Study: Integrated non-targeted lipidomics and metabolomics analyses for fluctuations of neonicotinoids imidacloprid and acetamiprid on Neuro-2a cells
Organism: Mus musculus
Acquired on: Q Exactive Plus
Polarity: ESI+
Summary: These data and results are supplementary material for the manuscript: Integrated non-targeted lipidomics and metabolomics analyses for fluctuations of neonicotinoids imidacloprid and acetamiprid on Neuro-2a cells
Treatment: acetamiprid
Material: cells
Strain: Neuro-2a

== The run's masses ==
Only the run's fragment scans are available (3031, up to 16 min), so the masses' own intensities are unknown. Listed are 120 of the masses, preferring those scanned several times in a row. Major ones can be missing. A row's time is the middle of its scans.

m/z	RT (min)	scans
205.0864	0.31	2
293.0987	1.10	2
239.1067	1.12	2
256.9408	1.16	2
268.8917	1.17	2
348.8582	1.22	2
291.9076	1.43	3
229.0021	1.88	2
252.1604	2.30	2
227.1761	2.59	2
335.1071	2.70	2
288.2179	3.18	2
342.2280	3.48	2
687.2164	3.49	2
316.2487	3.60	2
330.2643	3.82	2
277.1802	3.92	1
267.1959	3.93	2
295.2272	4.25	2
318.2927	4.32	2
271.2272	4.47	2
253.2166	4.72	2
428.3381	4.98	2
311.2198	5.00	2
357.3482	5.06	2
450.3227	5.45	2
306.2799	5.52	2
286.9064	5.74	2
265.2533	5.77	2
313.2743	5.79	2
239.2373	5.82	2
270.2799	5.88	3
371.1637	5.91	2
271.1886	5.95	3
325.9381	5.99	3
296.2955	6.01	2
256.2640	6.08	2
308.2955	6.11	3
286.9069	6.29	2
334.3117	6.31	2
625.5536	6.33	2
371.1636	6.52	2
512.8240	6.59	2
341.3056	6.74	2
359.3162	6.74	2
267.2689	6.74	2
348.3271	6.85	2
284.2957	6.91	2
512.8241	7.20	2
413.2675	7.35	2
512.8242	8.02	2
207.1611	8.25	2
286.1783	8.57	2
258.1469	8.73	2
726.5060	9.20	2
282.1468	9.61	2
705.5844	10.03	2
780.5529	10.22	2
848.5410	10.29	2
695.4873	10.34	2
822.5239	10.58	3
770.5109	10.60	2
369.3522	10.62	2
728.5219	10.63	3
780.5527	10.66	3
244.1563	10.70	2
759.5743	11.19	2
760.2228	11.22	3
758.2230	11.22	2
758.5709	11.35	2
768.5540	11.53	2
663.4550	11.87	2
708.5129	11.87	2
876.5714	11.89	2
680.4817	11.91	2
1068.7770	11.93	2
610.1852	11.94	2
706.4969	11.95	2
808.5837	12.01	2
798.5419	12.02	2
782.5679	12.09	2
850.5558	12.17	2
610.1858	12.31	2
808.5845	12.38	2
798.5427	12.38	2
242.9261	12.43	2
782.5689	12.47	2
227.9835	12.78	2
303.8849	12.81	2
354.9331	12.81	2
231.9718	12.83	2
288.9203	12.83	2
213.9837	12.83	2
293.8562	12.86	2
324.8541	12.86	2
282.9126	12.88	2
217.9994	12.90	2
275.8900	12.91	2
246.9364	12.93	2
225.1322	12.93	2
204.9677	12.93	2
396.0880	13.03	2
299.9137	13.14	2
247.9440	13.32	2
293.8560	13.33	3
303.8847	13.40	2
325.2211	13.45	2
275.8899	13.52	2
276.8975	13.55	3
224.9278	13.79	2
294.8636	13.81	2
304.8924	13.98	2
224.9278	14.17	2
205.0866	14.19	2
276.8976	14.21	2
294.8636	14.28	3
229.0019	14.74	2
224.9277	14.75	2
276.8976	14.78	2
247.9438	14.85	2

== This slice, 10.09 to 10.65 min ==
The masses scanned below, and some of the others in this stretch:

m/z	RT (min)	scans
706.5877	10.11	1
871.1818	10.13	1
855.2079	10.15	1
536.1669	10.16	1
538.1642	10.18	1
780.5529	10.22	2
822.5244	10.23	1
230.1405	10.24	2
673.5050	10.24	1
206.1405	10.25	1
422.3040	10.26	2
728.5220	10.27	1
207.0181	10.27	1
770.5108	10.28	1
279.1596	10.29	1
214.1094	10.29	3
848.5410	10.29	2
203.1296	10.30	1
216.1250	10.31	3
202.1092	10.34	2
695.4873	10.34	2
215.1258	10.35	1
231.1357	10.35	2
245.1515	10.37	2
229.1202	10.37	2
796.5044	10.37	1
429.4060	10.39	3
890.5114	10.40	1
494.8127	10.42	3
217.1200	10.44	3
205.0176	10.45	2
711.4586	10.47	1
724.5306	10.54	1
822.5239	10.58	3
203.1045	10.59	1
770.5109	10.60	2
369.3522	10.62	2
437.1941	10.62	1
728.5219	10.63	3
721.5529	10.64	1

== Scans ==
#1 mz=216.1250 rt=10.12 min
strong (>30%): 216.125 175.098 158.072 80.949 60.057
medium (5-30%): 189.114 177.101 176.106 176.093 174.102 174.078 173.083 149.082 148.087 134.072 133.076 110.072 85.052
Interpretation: Ion formula probably C11H14N5+. This scan alone may not settle the call.
Peak assignments:
- 110.072: C5H8N3+ (C6H6N2 lost)
- 133.076: C8H9N2+ (C3H5N3 lost)
- 134.072: C7H8N3+ (C4H6N2 lost)
- 148.087: C8H10N3+ (C3H4N2 lost)
- 149.082: C7H9N4+ (C4H5N lost)
- 158.072: C9H8N3+ (C2H6N2 lost)
- 173.083: C9H9N4+ (C2H5N lost)
- 174.078: C8H8N5+ (C3H6 lost)
- 175.098: C9H11N4+ (C2H3N lost)
- 176.093: C8H10N5+ (C3H4 lost)
- 176.106: C9H12N4+•
- 189.114: C10H13N4+ (HCN lost)
- 216.125: C11H14N5+ (precursor)

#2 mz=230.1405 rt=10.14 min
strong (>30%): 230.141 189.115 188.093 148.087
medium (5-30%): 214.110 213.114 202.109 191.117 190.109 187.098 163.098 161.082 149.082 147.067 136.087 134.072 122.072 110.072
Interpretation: Ion formula probably C12H16N5+. This scan alone may not settle the call.
Peak assignments:
- 110.072: C5H8N3+ (C7H8N2 lost)
- 122.072: C6H8N3+ (C6H8N2 lost)
- 134.072: C7H8N3+ (C5H8N2 lost)
- 136.087: C7H10N3+ (C5H6N2 lost)
- 147.067: C7H7N4+ (C5H9N lost)
- 148.087: C8H10N3+ (C4H6N2 lost)
- 149.082: C7H9N4+ (C5H7N lost)
- 161.082: C8H9N4+ (C4H7N lost)
- 163.098: C8H11N4+ (C4H5N lost)
- 187.098: C10H11N4+ (C2H5N lost)
- 188.093: C9H10N5+ (C3H6 lost)
- 189.115: C10H13N4+ (C2H3N lost)
- 191.117: C9H13N5+•
- 202.109: C10H12N5+ (C2H4 lost)
- 213.114: C12H13N4+ (NH3 lost)
- 214.110: C11H12N5+ (CH4 lost)
- 230.141: C12H16N5+ (precursor)

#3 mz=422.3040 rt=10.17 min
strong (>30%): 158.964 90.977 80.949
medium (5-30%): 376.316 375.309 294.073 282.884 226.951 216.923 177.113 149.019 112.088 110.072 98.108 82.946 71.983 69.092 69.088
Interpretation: By mass alone: 112.088 C5H10N3+, 110.072 C5H8N3+. No formula scored well. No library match.

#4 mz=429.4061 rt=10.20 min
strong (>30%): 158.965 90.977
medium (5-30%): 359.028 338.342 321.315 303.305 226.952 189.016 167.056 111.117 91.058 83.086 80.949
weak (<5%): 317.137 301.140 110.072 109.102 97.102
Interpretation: Neutral losses: C3H9NO2 to 338.342. By mass alone: 111.117 C8H15+, 83.086 C6H11+. No formula scored well. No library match.

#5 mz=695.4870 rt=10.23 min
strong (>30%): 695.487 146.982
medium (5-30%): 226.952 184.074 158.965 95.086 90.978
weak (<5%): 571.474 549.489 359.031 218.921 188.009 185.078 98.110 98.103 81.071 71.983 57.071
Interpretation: The ion is C41H68NaO7+. This ion alone may not settle the call.

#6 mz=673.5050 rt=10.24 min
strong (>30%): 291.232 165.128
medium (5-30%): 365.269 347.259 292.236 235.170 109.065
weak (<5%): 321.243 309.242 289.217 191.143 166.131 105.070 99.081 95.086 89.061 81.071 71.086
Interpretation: Tentatively CCCCCc1cc(C)c(CCCCCCCCC(=O)OCC(CO)OC(=O)CCCCCCCCc2oc(CCCCC)cc2C)o1 or a related isomer (C41H68O7, [M+H]+). Likely class: Fatty Acyls.
Peak assignments:
- 99.081: C6H11O+
- 105.070: C8H9+
- 109.065: C7H9O+
- 165.128: C11H17O+
- 235.170: C15H23O2+
- 291.232: C19H31O2+
- 347.259: C22H35O3+
Candidates for C41H68O7 [M+H]+, with the chance of each:
- CCCCCc1cc(C)c(CCCCCCCCC(=O)OCC(CO)OC(=O)CCCCCCCCc2oc(CCCCC)cc2C)o1 (41%)
- CCCCCc1cc(C)c(CCCCCCCCC(=O)OCC(CO)OC(=O)CCCCCCCCCCc2oc(CCC)cc2C)o1 (4%)
- something else (55%)

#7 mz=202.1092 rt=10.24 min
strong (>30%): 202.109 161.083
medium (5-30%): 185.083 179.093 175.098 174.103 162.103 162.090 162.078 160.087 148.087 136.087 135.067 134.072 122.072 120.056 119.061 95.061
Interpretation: The ion is C10H12N5+. This scan alone may not settle the call.
Peak assignments:
- 95.061: C5H7N2+ (C5H5N3 lost)
- 119.061: C7H7N2+ (C3H5N3 lost)
- 120.056: C6H6N3+ (C4H6N2 lost)
- 122.072: C6H8N3+ (C4H4N2 lost)
- 134.072: C7H8N3+ (C3H4N2 lost)
- 135.067: C6H7N4+ (C4H5N lost)
- 136.087: C7H10N3+ (C3H2N2 lost)
- 148.087: C8H10N3+ (C2H2N2 lost)
- 160.087: C9H10N3+ (CH2N2 lost)
- 161.083: C8H9N4+ (C2H3N lost)
- 162.078: C7H8N5+ (C3H4 lost)
- 162.090: C8H10N4+•
- 162.103: C9H12N3+ (CN2 lost)
- 175.098: C9H11N4+ (HCN lost)
- 185.083: C10H9N4+ (NH3 lost)
- 202.109: C10H12N5+ (precursor)

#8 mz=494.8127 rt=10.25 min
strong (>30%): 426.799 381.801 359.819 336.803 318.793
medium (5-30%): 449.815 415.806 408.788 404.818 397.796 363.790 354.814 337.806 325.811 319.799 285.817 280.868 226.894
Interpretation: Likely inorganic or metal-containing ion.

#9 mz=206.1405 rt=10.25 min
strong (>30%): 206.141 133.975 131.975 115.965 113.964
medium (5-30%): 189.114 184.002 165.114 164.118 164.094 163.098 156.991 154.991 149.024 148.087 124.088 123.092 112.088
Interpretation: Ion formula probably C10H16N5+. The call may need more than this one scan. Some main peaks are unassigned, so the spectrum may be mixed.

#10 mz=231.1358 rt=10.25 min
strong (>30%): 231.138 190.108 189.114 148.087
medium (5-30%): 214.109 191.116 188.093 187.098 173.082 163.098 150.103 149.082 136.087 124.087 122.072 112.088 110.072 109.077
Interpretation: Neutral losses: NH3 to 214.109. By mass alone: 150.103 C8H12N3+, 148.087 C8H10N3+, 136.087 C7H10N3+, 124.087 C6H10N3+, 122.072 C6H8N3+, 112.088 C5H10N3+, 110.072 C5H8N3+, 109.077 C6H9N2+. Commonly read as 110.072 (histidine immonium), though other structures fit. No formula scored well. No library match.

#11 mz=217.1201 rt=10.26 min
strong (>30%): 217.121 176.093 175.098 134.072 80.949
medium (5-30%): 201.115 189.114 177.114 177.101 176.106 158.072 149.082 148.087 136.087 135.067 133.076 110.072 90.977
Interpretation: Ion formula probably C10H13N6+. The call may need more than this one scan.
Peak assignments:
- 110.072: C5H8N3+ (C5H5N3 lost)
- 133.076: C8H9N2+ (C2H4N4 lost)
- 134.072: C7H8N3+ (C3H5N3 lost)
- 135.067: C6H7N4+ (C4H6N2 lost)
- 136.087: C7H10N3+ (C3H3N3 lost)
- 148.087: C8H10N3+ (C2H3N3 lost)
- 149.082: C7H9N4+ (C3H4N2 lost)
- 158.072: C9H8N3+ (CH5N3 lost)
- 175.098: C9H11N4+ (CH2N2 lost)
- 176.093: C8H10N5+ (C2H3N lost)
- 176.106: C9H12N4+•
- 177.101: C8H11N5+•
- 217.121: C10H13N6+ (precursor)

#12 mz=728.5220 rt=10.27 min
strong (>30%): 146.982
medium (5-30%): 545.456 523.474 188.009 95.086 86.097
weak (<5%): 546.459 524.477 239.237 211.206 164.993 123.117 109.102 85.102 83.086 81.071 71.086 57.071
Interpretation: Likely formula C38H76NO8P ([M+Na]+, ion C38H76NNaO8P+). Likely class: Glycerophospholipids.
Peak assignments:
- 86.097: C5H12N+
- 95.086: C7H11+
- 146.982: C2H5NaO4P+
- 188.009: C4H8NNaO4P+
- 545.456: C33H62NaO4+ (C5H14NO4P lost)

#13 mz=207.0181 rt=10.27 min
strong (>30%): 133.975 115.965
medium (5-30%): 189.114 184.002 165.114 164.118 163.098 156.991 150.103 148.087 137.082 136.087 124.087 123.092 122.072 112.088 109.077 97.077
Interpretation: No formula scored well. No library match.

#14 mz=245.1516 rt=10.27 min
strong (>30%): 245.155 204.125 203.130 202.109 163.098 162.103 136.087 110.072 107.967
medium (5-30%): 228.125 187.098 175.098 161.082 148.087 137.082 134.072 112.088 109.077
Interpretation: Neutral losses: NH3 to 228.125. By mass alone: 148.087 C8H10N3+, 136.087 C7H10N3+, 134.072 C7H8N3+, 112.088 C5H10N3+, 110.072 C5H8N3+, 109.077 C6H9N2+. Commonly read as 110.072 (histidine immonium), though other structures fit. No formula scored well. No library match.

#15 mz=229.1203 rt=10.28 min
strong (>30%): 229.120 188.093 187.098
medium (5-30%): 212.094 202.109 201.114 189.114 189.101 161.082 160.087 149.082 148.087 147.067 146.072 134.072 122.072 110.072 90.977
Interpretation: Ion formula probably C11H13N6+. The call may need more than this one scan.
Peak assignments:
- 110.072: C5H8N3+ (C6H5N3 lost)
- 122.072: C6H8N3+ (C5H5N3 lost)
- 134.072: C7H8N3+ (C4H5N3 lost)
- 146.072: C8H8N3+ (C3H5N3 lost)
- 147.067: C7H7N4+ (C4H6N2 lost)
- 148.087: C8H10N3+ (C3H3N3 lost)
- 149.082: C7H9N4+ (C4H4N2 lost)
- 160.087: C9H10N3+ (C2H3N3 lost)
- 161.082: C8H9N4+ (C3H4N2 lost)
- 187.098: C10H11N4+ (CH2N2 lost)
- 189.114: C10H13N4+ (CN2 lost)
- 202.109: C10H12N5+ (HCN lost)
- 212.094: C11H10N5+ (NH3 lost)
- 229.120: C11H13N6+ (precursor)

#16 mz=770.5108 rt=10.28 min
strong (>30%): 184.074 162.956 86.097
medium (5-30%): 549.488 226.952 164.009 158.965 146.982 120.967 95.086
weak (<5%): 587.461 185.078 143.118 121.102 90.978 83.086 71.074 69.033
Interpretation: By mass alone: 95.086 C7H11+, 86.097 C5H12N+. No formula scored well. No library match.

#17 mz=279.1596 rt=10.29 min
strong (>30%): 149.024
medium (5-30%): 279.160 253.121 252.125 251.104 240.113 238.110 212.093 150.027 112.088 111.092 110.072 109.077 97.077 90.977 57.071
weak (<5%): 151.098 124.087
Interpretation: Likely formula C16H22O4 ([M+H]+, ion C16H23O4+). Likely class: Benzene and substituted derivatives.
Peak assignments:
- 57.071: C4H9+
- 149.024: C8H5O3+ (C8H18O lost)
- 151.098: C6H15O4+ (C10H8 lost)
- 279.160: C16H23O4+ (precursor)
Candidates for C16H22O4 [M+H]+, with the chance of each:
- Dibutyl phthalate, CCCCOC(=O)c1ccccc1C(=O)OCCCC (26%)
- Diisobutyl phthalate, CC(C)COC(=O)c1ccccc1C(=O)OCC(C)C (5%)
- something else (69%)

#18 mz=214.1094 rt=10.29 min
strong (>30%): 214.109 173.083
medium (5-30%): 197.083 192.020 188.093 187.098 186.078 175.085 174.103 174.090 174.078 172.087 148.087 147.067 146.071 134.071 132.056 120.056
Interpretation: Ion formula probably C11H12N5+. The call may need more than this one scan.
Peak assignments:
- 120.056: C6H6N3+ (C5H6N2 lost)
- 132.056: C7H6N3+ (C4H6N2 lost)
- 134.071: C7H8N3+ (C4H4N2 lost)
- 146.071: C8H8N3+ (C3H4N2 lost)
- 147.067: C7H7N4+ (C4H5N lost)
- 148.087: C8H10N3+ (C3H2N2 lost)
- 172.087: C10H10N3+ (CH2N2 lost)
- 173.083: C9H9N4+ (C2H3N lost)
- 174.078: C8H8N5+ (C3H4 lost)
- 174.090: C9H10N4+•
- 174.103: C10H12N3+ (CN2 lost)
- 175.085: C8H9N5+•
- 186.078: C9H8N5+ (C2H4 lost)
- 187.098: C10H11N4+ (HCN lost)
- 188.093: C9H10N5+ (C2H2 lost)
- 197.083: C11H9N4+ (NH3 lost)
- 214.109: C11H12N5+ (precursor)

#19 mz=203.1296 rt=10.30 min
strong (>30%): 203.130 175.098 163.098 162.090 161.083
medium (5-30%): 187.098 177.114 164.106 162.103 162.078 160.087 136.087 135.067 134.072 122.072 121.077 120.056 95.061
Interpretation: Ion formula probably C11H15N4+. The call may need more than this one scan.
Peak assignments:
- 95.061: C5H7N2+ (C6H8N2 lost)
- 120.056: C6H6N3+ (C5H9N lost)
- 121.077: C7H9N2+ (C4H6N2 lost)
- 122.072: C6H8N3+ (C5H7N lost)
- 134.072: C7H8N3+ (C4H7N lost)
- 135.067: C6H7N4+ (C5H8 lost)
- 136.087: C7H10N3+ (C4H5N lost)
- 160.087: C9H10N3+ (C2H5N lost)
- 161.083: C8H9N4+ (C3H6 lost)
- 162.090: C8H10N4+•
- 162.103: C9H12N3+ (C2H3N lost)
- 163.098: C8H11N4+ (C3H4 lost)
- 164.106: C8H12N4+•
- 175.098: C9H11N4+ (C2H4 lost)
- 187.098: C10H11N4+ (CH4 lost)
- 203.130: C11H15N4+ (precursor)

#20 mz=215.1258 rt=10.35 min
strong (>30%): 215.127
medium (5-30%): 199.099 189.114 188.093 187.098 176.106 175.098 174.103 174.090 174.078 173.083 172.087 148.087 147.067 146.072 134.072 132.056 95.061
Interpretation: By mass alone: 148.087 C8H10N3+, 134.072 C7H8N3+, 95.061 C5H7N2+. No formula scored well. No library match.

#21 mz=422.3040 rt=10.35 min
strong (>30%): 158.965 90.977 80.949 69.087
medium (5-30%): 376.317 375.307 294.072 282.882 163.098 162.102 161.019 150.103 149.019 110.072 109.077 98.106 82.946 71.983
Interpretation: By mass alone: 150.103 C8H12N3+, 110.072 C5H8N3+, 109.077 C6H9N2+. Commonly read as 110.072 (histidine immonium), though other structures fit. No formula scored well. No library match.

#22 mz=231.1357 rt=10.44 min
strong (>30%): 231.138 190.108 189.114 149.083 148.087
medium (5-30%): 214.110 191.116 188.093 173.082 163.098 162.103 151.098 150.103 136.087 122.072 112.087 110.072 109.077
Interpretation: Neutral losses: NH3 to 214.110. By mass alone: 151.098 C7H11N4+, 150.103 C8H12N3+, 148.087 C8H10N3+, 136.087 C7H10N3+, 122.072 C6H8N3+, 112.087 C5H10N3+, 110.072 C5H8N3+, 109.077 C6H9N2+. Commonly read as 110.072 (histidine immonium), though other structures fit. No formula scored well. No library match.

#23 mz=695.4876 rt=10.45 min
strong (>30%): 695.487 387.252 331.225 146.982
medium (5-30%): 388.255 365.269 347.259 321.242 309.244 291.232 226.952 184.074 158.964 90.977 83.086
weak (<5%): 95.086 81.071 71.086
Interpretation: The ion is C41H68NaO7+.
Peak assignments:
- 83.086: C6H11+
- 291.232: C19H31O2+
- 309.244: C19H33O3+
- 321.242: C18H34NaO3+
- 331.225: C19H32NaO3+
- 365.269: C20H38NaO4+
- 387.252: C22H36NaO4+
- 695.487: C41H68NaO7+ (precursor)

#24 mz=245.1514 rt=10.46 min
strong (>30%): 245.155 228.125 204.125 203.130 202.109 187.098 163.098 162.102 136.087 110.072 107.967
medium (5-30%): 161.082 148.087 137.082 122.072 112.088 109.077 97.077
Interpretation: Neutral losses: NH3 to 228.125. By mass alone: 148.087 C8H10N3+, 136.087 C7H10N3+, 122.072 C6H8N3+, 112.088 C5H10N3+, 110.072 C5H8N3+, 109.077 C6H9N2+, 97.077 C5H9N2+. Commonly read as 110.072 (histidine immonium), though other structures fit. No formula scored well. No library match.

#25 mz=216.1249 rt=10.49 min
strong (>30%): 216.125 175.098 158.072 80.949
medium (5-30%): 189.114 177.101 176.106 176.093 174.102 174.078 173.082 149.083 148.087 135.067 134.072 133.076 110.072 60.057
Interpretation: Ion formula probably C11H14N5+. This scan alone may not settle the call.
Peak assignments:
- 110.072: C5H8N3+ (C6H6N2 lost)
- 133.076: C8H9N2+ (C3H5N3 lost)
- 134.072: C7H8N3+ (C4H6N2 lost)
- 135.067: C6H7N4+ (C5H7N lost)
- 148.087: C8H10N3+ (C3H4N2 lost)
- 149.083: C7H9N4+ (C4H5N lost)
- 158.072: C9H8N3+ (C2H6N2 lost)
- 173.082: C9H9N4+ (C2H5N lost)
- 174.078: C8H8N5+ (C3H6 lost)
- 175.098: C9H11N4+ (C2H3N lost)
- 176.093: C8H10N5+ (C3H4 lost)
- 176.106: C9H12N4+•
- 189.114: C10H13N4+ (HCN lost)
- 216.125: C11H14N5+ (precursor)

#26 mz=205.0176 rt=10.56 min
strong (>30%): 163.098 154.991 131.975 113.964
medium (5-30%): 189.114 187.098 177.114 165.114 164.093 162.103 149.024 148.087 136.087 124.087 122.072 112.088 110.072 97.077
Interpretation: No formula scored well. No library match.

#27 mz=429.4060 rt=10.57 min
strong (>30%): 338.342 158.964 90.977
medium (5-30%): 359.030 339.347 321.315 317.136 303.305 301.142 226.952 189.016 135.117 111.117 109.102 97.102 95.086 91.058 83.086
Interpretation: By mass alone: 135.117 C10H15+, 111.117 C8H15+, 109.102 C8H13+, 97.102 C7H13+, 95.086 C7H11+, 83.086 C6H11+. No formula scored well. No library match.

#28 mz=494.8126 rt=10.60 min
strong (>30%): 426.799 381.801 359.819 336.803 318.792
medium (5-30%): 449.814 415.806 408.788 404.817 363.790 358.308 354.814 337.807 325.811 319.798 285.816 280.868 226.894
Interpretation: Likely inorganic or metal-containing ion.

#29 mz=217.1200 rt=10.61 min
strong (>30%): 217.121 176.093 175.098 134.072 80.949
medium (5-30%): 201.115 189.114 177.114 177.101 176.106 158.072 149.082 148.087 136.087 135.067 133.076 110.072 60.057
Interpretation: Ion formula probably C10H13N6+. This scan alone may not settle the call.
Peak assignments:
- 110.072: C5H8N3+ (C5H5N3 lost)
- 133.076: C8H9N2+ (C2H4N4 lost)
- 134.072: C7H8N3+ (C3H5N3 lost)
- 135.067: C6H7N4+ (C4H6N2 lost)
- 136.087: C7H10N3+ (C3H3N3 lost)
- 148.087: C8H10N3+ (C2H3N3 lost)
- 149.082: C7H9N4+ (C3H4N2 lost)
- 158.072: C9H8N3+ (CH5N3 lost)
- 175.098: C9H11N4+ (CH2N2 lost)
- 176.093: C8H10N5+ (C2H3N lost)
- 176.106: C9H12N4+•
- 217.121: C10H13N6+ (precursor)

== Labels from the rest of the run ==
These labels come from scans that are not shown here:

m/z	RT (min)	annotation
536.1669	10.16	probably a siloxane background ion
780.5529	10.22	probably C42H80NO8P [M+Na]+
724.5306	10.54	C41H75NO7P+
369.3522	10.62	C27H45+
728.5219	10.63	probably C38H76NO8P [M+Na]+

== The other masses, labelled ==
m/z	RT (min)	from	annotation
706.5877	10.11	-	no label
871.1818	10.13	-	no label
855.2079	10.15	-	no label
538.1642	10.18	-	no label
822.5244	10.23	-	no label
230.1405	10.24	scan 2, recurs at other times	tentatively C12H16N5+ (perhaps background, or a peak's tail)
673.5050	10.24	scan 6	tentatively CCCCCc1cc(C)c(CCCCCCCCC(=O)OCC(CO)OC(=O)CCCCCCCCc2oc(CCCCC)cc2C)o1 or an isomer, C41H68O7 [M+H]+
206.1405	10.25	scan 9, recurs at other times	tentatively C10H16N5+ (the spectrum may be mixed) (perhaps background, or a peak's tail)
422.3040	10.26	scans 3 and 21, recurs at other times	no label (perhaps background, or a peak's tail)
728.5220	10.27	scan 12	probably C38H76NO8P [M+Na]+
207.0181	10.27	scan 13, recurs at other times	no label (perhaps background, or a peak's tail)
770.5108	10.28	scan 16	no label
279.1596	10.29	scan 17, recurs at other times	probably C16H22O4 [M+H]+ (perhaps background, or a peak's tail)
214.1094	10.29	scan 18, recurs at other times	tentatively C11H12N5+ (perhaps background, or a peak's tail)
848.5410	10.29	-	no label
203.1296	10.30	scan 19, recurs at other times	tentatively C11H15N4+ (perhaps background, or a peak's tail)
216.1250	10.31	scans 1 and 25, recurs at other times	tentatively C11H14N5+ (perhaps background, or a peak's tail)
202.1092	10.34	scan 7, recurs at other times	probably C10H12N5+ (perhaps background, or a peak's tail)
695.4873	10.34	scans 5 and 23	probably C41H68NaO7+
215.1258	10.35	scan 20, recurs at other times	no label (perhaps background, or a peak's tail)
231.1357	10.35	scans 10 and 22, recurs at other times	no label (perhaps background, or a peak's tail)
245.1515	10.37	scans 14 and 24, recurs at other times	no label (perhaps background, or a peak's tail)
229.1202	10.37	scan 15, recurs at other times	tentatively C11H13N6+ (perhaps background, or a peak's tail)
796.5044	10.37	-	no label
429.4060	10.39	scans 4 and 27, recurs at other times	no label (perhaps background, or a peak's tail)
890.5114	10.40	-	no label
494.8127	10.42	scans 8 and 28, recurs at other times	probably an inorganic or metal-containing ion (perhaps background, or a peak's tail)
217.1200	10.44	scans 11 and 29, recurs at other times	tentatively C10H13N6+ (perhaps background, or a peak's tail)
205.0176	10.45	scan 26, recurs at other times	no label (perhaps background, or a peak's tail)
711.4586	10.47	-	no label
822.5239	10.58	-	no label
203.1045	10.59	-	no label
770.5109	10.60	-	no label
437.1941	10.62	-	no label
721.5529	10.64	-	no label